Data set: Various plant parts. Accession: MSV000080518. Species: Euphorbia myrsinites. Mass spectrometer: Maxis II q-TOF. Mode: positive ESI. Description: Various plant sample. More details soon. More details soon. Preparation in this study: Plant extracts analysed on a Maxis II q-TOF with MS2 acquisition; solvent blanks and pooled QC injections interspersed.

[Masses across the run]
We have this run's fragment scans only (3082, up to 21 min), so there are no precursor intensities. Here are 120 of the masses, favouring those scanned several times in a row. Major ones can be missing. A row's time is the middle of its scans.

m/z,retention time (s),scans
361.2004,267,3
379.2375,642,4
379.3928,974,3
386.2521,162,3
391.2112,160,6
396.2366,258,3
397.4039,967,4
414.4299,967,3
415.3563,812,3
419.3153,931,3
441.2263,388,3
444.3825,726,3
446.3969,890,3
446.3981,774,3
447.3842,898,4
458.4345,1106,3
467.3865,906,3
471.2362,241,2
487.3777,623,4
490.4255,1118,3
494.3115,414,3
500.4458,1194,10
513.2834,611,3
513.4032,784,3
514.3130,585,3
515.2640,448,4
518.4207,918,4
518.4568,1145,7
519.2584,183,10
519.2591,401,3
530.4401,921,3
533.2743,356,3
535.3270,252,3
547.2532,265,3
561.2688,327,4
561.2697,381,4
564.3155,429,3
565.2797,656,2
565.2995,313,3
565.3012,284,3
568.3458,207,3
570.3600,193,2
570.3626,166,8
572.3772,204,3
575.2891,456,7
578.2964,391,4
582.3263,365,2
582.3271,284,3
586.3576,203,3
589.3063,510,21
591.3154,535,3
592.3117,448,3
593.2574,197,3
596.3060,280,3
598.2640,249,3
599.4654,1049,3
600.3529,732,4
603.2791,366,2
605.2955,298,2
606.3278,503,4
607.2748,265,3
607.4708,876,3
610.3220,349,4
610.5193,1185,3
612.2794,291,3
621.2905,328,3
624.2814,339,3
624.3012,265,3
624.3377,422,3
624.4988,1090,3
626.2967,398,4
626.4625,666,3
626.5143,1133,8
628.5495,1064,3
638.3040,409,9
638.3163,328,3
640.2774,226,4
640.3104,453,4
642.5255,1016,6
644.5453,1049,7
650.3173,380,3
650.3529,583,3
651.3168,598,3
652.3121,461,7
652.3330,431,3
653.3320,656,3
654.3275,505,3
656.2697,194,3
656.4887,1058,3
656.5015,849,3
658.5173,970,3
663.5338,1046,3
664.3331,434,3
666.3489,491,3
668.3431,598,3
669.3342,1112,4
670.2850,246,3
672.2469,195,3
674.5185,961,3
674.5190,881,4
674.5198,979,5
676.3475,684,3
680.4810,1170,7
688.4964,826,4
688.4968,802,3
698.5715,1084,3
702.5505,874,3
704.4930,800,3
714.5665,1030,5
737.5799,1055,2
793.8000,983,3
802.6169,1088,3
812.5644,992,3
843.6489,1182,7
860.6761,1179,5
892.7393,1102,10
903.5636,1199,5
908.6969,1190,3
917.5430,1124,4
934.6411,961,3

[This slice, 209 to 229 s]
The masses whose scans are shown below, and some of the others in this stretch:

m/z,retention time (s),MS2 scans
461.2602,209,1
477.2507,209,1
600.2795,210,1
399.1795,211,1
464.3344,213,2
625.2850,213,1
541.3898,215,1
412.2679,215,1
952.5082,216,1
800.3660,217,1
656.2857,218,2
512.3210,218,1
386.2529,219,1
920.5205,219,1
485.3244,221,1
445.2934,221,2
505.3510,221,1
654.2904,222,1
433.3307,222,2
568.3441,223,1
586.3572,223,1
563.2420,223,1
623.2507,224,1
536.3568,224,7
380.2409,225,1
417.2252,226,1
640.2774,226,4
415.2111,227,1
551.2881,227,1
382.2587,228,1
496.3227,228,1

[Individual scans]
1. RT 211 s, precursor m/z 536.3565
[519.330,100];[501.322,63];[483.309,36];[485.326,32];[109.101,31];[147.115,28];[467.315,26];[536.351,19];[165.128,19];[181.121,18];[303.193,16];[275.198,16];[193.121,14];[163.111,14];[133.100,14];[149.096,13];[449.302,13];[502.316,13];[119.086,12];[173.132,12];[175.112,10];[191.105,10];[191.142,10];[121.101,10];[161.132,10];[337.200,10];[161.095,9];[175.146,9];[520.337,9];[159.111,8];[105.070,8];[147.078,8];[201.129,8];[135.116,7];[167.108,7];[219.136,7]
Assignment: C30H50NO7+; most likely C30H46O7 as [M+NH4]+. No structure assigned.
Fragment ions: 536.351 C30H50NO7+ (precursor); 519.330 C30H47O7+; 502.316 C29H44NO6+; 483.309 C30H43O5+; 337.200 C19H29O5+; 303.193 C19H27O3+; 275.198 C18H27O2+; 219.136 C14H19O2+; 193.121 C12H17O2+; 191.142 C13H19O+; 191.105 C12H15O2+; 181.121 C11H17O2+; 175.146 C13H19+; 173.132 C13H17+; 163.111 C11H15O+; 161.095 C11H13O+; 149.096 C10H13O+; 147.115 C11H15+; 135.116 C10H15+; 119.086 C9H11+; 109.101 C8H13+; 105.070 C8H9+

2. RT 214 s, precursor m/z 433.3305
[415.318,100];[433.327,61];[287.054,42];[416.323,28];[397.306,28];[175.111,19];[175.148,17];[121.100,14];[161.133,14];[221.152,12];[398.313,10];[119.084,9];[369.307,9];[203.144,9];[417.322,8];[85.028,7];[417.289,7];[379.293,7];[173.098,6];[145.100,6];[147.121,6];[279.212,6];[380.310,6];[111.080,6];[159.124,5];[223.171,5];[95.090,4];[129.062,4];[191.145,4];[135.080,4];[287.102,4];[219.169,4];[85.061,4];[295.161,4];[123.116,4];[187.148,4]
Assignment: Ion formula C27H45O4+; adduct and structure open.
Fragment ions: 433.327 C27H45O4+ (precursor); 415.318 C27H43O3+; 397.306 C27H41O2+; 221.152 C14H21O2+; 175.148 C13H19+; 175.111 C12H15O+; 145.100 C11H13+; 135.080 C9H11O+; 119.084 C9H11+; 111.080 C7H11O+; 85.028 C4H5O2+
Structure candidates for C27H44O4 [M+H]+, most likely first: 0.13 CC(CCC(=O)O)C1CCC2(C)C3CCC4C(C)(C)C(O)CCC4(C)C3C(=O)CC12C; 0.87 not listed

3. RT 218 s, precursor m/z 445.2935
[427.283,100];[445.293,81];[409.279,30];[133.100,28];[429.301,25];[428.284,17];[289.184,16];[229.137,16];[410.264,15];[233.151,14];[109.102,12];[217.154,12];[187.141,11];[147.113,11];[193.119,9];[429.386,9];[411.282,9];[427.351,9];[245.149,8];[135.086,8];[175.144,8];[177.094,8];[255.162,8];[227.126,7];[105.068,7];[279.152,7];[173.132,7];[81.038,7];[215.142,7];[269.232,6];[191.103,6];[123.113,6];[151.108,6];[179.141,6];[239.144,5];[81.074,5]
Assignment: Ion formula probably C27H41O5+.

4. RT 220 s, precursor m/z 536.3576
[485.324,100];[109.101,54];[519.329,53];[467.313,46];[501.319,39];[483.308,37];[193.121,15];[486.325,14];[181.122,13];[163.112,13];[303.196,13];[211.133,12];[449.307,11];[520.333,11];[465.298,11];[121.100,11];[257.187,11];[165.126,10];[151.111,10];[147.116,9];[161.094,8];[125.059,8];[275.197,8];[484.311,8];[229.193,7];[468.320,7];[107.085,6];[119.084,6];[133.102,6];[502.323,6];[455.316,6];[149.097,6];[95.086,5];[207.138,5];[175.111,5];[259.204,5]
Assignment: C30H50NO7+; most likely C30H46O7 as [M+NH4]+. No structure assigned.
Fragment ions: 519.329 C30H47O7+; 501.319 C30H45O6+; 483.308 C30H43O5+; 465.298 C30H41O4+; 259.204 C18H27O+; 211.133 C15H17N+•; 207.138 C13H19O2+; 193.121 C12H17O2+; 181.122 C11H17O2+; 175.111 C12H15O+; 165.126 C11H17O+; 163.112 C11H15O+; 151.111 C10H15O+; 147.116 C11H15+; 125.059 C7H9O2+; 119.084 C9H11+; 109.101 C8H13+; 107.085 C8H11+

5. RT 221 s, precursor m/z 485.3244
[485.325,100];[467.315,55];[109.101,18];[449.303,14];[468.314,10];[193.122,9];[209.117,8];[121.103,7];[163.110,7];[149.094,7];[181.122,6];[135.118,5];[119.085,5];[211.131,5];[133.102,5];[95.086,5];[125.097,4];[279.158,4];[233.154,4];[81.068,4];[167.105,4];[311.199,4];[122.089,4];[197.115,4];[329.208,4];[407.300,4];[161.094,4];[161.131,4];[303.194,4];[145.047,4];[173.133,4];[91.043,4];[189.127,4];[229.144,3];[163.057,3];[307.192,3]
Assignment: Ion formula C30H45O5+; adduct and structure open.
Fragment ions: 485.325 C30H45O5+ (precursor); 467.315 C30H43O4+; 449.303 C30H41O3+; 329.208 C21H29O3+; 311.199 C21H27O2+; 303.194 C19H27O3+; 279.158 C16H23O4+; 211.131 C12H19O3+; 209.117 C12H17O3+; 193.122 C12H17O2+; 189.127 C13H17O+; 181.122 C11H17O2+; 119.085 C9H11+; 109.101 C8H13+; 95.086 C7H11+

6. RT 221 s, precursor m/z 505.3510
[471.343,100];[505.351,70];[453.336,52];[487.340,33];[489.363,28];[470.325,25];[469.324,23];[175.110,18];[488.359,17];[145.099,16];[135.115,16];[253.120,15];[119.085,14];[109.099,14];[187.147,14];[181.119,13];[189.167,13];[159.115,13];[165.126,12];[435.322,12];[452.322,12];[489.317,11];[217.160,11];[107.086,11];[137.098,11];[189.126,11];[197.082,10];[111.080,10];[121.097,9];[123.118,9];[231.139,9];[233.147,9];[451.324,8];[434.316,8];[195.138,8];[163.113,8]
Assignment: Ion formula C30H49O6+; adduct and structure open.

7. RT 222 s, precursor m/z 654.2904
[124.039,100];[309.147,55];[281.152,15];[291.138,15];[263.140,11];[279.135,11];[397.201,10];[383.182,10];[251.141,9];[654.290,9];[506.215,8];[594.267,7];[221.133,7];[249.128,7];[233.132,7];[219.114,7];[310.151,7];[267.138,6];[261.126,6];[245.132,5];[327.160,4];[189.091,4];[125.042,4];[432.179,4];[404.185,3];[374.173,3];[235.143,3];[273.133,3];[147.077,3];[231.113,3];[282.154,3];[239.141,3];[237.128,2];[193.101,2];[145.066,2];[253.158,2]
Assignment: C35H44NO11+; most likely C35H43NO11 as [M+H]+. No structure assigned. Class: Carboxylic acids and derivatives.
Fragment ions: 654.290 C35H44NO11+ (precursor); 594.267 C33H40NO9+; 506.215 C29H32NO7+; 397.201 C24H29O5+; 383.182 C23H27O5+; 309.147 C20H21O3+; 291.138 C20H19O2+; 281.152 C19H21O2+; 279.135 C19H19O2+; 263.140 C19H19O+; 261.126 C19H17O+; 251.141 C18H19O+; 249.128 C18H17O+; 245.132 C19H17+; 233.132 C18H17+; 189.091 C12H13O2+; 124.039 C6H6NO2+

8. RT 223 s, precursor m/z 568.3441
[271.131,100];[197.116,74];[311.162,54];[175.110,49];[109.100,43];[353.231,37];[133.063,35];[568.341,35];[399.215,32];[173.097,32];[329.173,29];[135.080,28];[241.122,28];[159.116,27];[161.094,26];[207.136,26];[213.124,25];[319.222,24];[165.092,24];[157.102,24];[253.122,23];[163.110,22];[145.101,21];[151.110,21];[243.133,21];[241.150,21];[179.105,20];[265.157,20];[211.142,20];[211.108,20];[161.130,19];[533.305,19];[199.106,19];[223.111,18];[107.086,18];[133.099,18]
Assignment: Ion formula probably C30H50NO9+. This ion alone may not settle the call.
Fragment ions: 568.341 C30H50NO9+ (precursor); 353.231 C20H33O5+; 311.162 C20H23O3+; 271.131 C17H19O3+; 265.157 C19H21O+; 253.122 C17H17O2+; 241.122 C16H17O2+; 223.111 C16H15O+; 197.116 C11H17O3+; 179.105 C11H15O2+; 175.110 C12H15O+; 159.116 C12H15+; 151.110 C10H15O+; 145.101 C11H13+; 135.080 C9H11O+; 133.063 C9H9O+; 109.100 C8H13+; 107.086 C8H11+

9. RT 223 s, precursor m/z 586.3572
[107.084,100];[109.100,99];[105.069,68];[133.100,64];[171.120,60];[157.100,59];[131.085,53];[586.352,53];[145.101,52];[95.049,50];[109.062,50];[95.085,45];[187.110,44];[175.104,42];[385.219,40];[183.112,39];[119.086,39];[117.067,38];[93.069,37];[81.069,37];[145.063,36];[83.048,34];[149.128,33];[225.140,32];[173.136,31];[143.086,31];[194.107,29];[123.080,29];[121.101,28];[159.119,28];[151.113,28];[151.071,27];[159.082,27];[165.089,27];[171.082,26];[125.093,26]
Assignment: Low-mass fragments fit 157.100 C12H13+, 145.101 C11H13+, 143.086 C11H11+, 131.085 C10H11+, 123.080 C8H11O+, 119.086 C9H11+, 109.100 C8H13+, 105.069 C8H9+, 95.085 C7H11+, 95.049 C6H7O+, 93.069 C7H9+, 81.069 C6H9+.

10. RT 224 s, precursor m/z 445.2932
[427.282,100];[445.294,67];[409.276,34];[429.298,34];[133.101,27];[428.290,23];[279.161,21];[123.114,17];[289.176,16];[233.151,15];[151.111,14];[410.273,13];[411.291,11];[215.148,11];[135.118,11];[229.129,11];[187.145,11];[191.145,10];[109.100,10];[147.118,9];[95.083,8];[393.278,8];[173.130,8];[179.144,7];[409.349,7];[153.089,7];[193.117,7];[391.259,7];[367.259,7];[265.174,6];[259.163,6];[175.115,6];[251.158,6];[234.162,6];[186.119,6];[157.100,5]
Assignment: Ion formula probably C27H41O5+.

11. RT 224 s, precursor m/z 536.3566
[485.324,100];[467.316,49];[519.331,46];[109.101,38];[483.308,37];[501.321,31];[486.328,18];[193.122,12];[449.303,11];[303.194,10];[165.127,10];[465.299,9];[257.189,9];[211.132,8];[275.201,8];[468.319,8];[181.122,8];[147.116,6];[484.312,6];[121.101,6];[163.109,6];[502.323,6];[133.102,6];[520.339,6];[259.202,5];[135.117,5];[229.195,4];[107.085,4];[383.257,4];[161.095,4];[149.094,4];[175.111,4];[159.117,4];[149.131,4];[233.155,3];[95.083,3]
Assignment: C30H50NO7+; most likely C30H46O7 as [M+NH4]+. No structure assigned.

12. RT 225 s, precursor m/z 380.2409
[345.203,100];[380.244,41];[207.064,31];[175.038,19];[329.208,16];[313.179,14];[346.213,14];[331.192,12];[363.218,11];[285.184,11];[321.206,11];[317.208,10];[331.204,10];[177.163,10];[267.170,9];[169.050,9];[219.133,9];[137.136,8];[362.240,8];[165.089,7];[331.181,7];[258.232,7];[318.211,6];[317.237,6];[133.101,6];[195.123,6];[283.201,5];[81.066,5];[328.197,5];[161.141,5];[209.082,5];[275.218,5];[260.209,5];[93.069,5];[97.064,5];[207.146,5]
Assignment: Ion formula probably C21H34NO5+.
Fragment ions: 380.244 C21H34NO5+ (precursor); 346.213 C21H30O4+•; 345.203 C21H29O4+; 321.206 C19H29O4+; 317.208 C20H29O3+; 313.179 C20H25O3+; 285.184 C19H25O2+; 207.064 C11H11O4+; 177.163 C13H21+; 175.038 C10H7O3+; 169.050 C8H9O4+; 97.064 C6H9O+; 93.069 C7H9+

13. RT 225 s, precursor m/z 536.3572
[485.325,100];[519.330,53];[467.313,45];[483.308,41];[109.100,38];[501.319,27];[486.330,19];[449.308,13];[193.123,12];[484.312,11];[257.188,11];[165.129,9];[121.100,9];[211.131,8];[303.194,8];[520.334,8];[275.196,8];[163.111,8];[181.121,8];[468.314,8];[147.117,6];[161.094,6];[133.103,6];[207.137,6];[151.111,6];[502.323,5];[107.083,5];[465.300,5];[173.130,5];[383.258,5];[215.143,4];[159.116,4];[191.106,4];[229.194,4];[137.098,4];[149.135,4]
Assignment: C30H50NO7+; most likely C30H46O7 as [M+NH4]+. No structure assigned.

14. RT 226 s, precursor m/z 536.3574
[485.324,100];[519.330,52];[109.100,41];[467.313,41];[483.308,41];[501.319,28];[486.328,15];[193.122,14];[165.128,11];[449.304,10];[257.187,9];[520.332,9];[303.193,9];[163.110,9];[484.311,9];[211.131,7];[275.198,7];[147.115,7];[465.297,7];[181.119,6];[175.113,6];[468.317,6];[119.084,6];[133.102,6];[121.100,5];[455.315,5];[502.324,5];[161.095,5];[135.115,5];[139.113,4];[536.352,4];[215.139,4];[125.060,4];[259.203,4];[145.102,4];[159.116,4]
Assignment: C30H50NO7+; most likely C30H46O7 as [M+NH4]+. No structure assigned.

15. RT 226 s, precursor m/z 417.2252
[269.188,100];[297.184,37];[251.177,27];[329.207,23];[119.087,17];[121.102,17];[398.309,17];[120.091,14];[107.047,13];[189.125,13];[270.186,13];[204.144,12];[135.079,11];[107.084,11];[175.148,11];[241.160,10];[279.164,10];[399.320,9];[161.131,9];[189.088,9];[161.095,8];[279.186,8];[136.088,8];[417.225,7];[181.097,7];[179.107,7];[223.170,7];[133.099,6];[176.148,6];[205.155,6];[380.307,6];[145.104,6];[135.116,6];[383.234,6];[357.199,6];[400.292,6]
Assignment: Ion formula probably C24H33O6+.

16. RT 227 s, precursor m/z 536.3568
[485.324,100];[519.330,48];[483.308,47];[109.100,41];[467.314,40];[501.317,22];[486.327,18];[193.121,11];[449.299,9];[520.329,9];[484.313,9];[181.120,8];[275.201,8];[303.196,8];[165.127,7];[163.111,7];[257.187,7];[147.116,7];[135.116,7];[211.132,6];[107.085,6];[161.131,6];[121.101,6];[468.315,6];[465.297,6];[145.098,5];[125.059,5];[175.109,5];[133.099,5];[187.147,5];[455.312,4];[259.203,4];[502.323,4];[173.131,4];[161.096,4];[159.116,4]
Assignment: C30H50NO7+; most likely C30H46O7 as [M+NH4]+. No structure assigned.
Fragment ions: 519.330 C30H47O7+; 501.317 C30H45O6+; 483.308 C30H43O5+; 465.297 C30H41O4+; 455.312 C29H43O4+; 303.196 C19H27O3+; 275.201 C18H27O2+; 257.187 C18H25O+; 211.132 C12H19O3+; 193.121 C12H17O2+; 187.147 C14H19+; 181.120 C11H17O2+; 165.127 C11H17O+; 163.111 C11H15O+; 147.116 C11H15+; 135.116 C10H15+; 125.059 C7H9O2+; 109.100 C8H13+; 107.085 C8H11+

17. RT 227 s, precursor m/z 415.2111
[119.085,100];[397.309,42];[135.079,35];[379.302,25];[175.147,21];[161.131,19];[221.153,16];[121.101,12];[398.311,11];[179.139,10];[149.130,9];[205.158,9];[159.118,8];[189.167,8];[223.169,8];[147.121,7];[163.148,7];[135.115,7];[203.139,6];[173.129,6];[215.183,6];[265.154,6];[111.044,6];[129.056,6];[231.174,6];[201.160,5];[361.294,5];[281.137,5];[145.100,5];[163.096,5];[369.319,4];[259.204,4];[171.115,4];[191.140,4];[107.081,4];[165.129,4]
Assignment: Ion formula probably C24H31O6+.
Fragment ions: 281.137 C15H21O5+; 259.204 C18H27O+; 231.174 C16H23O+; 223.169 C14H23O2+; 221.153 C14H21O2+; 205.158 C14H21O+; 175.147 C13H19+; 171.115 C13H15+; 163.148 C12H19+; 163.096 C7H15O4+; 145.100 C11H13+; 135.079 C9H11O+; 119.085 C9H11+; 111.044 C6H7O2+
Structure candidates, most likely first: 0.13 Dimethyldibenzylidene sorbitol, Cc1ccc(C2OC3COC(c4ccc(C)c(C)c4)OC3C(C(O)CO)O2)cc1C as [M+H]+; 0.06 Schizandrin, COc1cc2c(c(OC)c1OC)-c1c(cc(OC)c(OC)c1OC)CC(C)(O)C(C)C2 as [M+H-H2O]+; 0.05 CCc1ccc(C2OC3COC(c4ccc(CC)cc4)OC3C(C(O)CO)O2)cc1 as [M+H]+; 0.76 not listed

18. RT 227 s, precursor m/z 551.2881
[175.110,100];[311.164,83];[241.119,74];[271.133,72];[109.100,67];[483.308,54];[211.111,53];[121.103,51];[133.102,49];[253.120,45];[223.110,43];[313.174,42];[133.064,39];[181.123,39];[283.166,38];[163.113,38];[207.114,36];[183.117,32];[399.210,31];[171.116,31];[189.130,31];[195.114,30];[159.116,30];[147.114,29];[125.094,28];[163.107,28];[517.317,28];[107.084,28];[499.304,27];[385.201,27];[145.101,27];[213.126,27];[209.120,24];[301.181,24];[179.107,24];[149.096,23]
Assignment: Low-mass fragments fit 171.116 C13H15+, 163.107 C6H15N2O3+, 159.116 C12H15+, 145.101 C11H13+, 109.100 C8H13+.

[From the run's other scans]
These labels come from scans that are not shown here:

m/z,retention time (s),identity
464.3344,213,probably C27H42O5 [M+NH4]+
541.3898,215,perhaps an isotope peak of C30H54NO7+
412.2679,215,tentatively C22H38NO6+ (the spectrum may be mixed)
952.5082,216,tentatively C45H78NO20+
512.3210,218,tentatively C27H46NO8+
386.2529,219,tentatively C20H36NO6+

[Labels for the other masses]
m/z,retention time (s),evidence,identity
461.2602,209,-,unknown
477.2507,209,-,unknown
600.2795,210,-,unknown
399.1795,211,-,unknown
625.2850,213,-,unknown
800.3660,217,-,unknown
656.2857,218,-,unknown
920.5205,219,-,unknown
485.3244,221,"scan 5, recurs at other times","C30H45O5+ (perhaps background, or a peak's tail)"
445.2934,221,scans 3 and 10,tentatively C27H41O5+
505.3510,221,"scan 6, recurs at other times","probably C30H49O6+ (perhaps background, or a peak's tail)"
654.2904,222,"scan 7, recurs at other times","probably C35H43NO11 [M+H]+ (perhaps background, or a peak's tail)"
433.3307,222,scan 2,C27H45O4+
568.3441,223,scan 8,tentatively C30H50NO9+
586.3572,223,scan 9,unknown
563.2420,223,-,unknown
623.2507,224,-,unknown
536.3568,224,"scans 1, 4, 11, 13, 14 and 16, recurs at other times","probably C30H46O7 [M+NH4]+ (perhaps background, or a peak's tail)"
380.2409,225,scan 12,tentatively C21H34NO5+
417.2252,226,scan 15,tentatively C24H33O6+
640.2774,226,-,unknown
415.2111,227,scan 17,tentatively C24H31O6+
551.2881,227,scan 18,unknown
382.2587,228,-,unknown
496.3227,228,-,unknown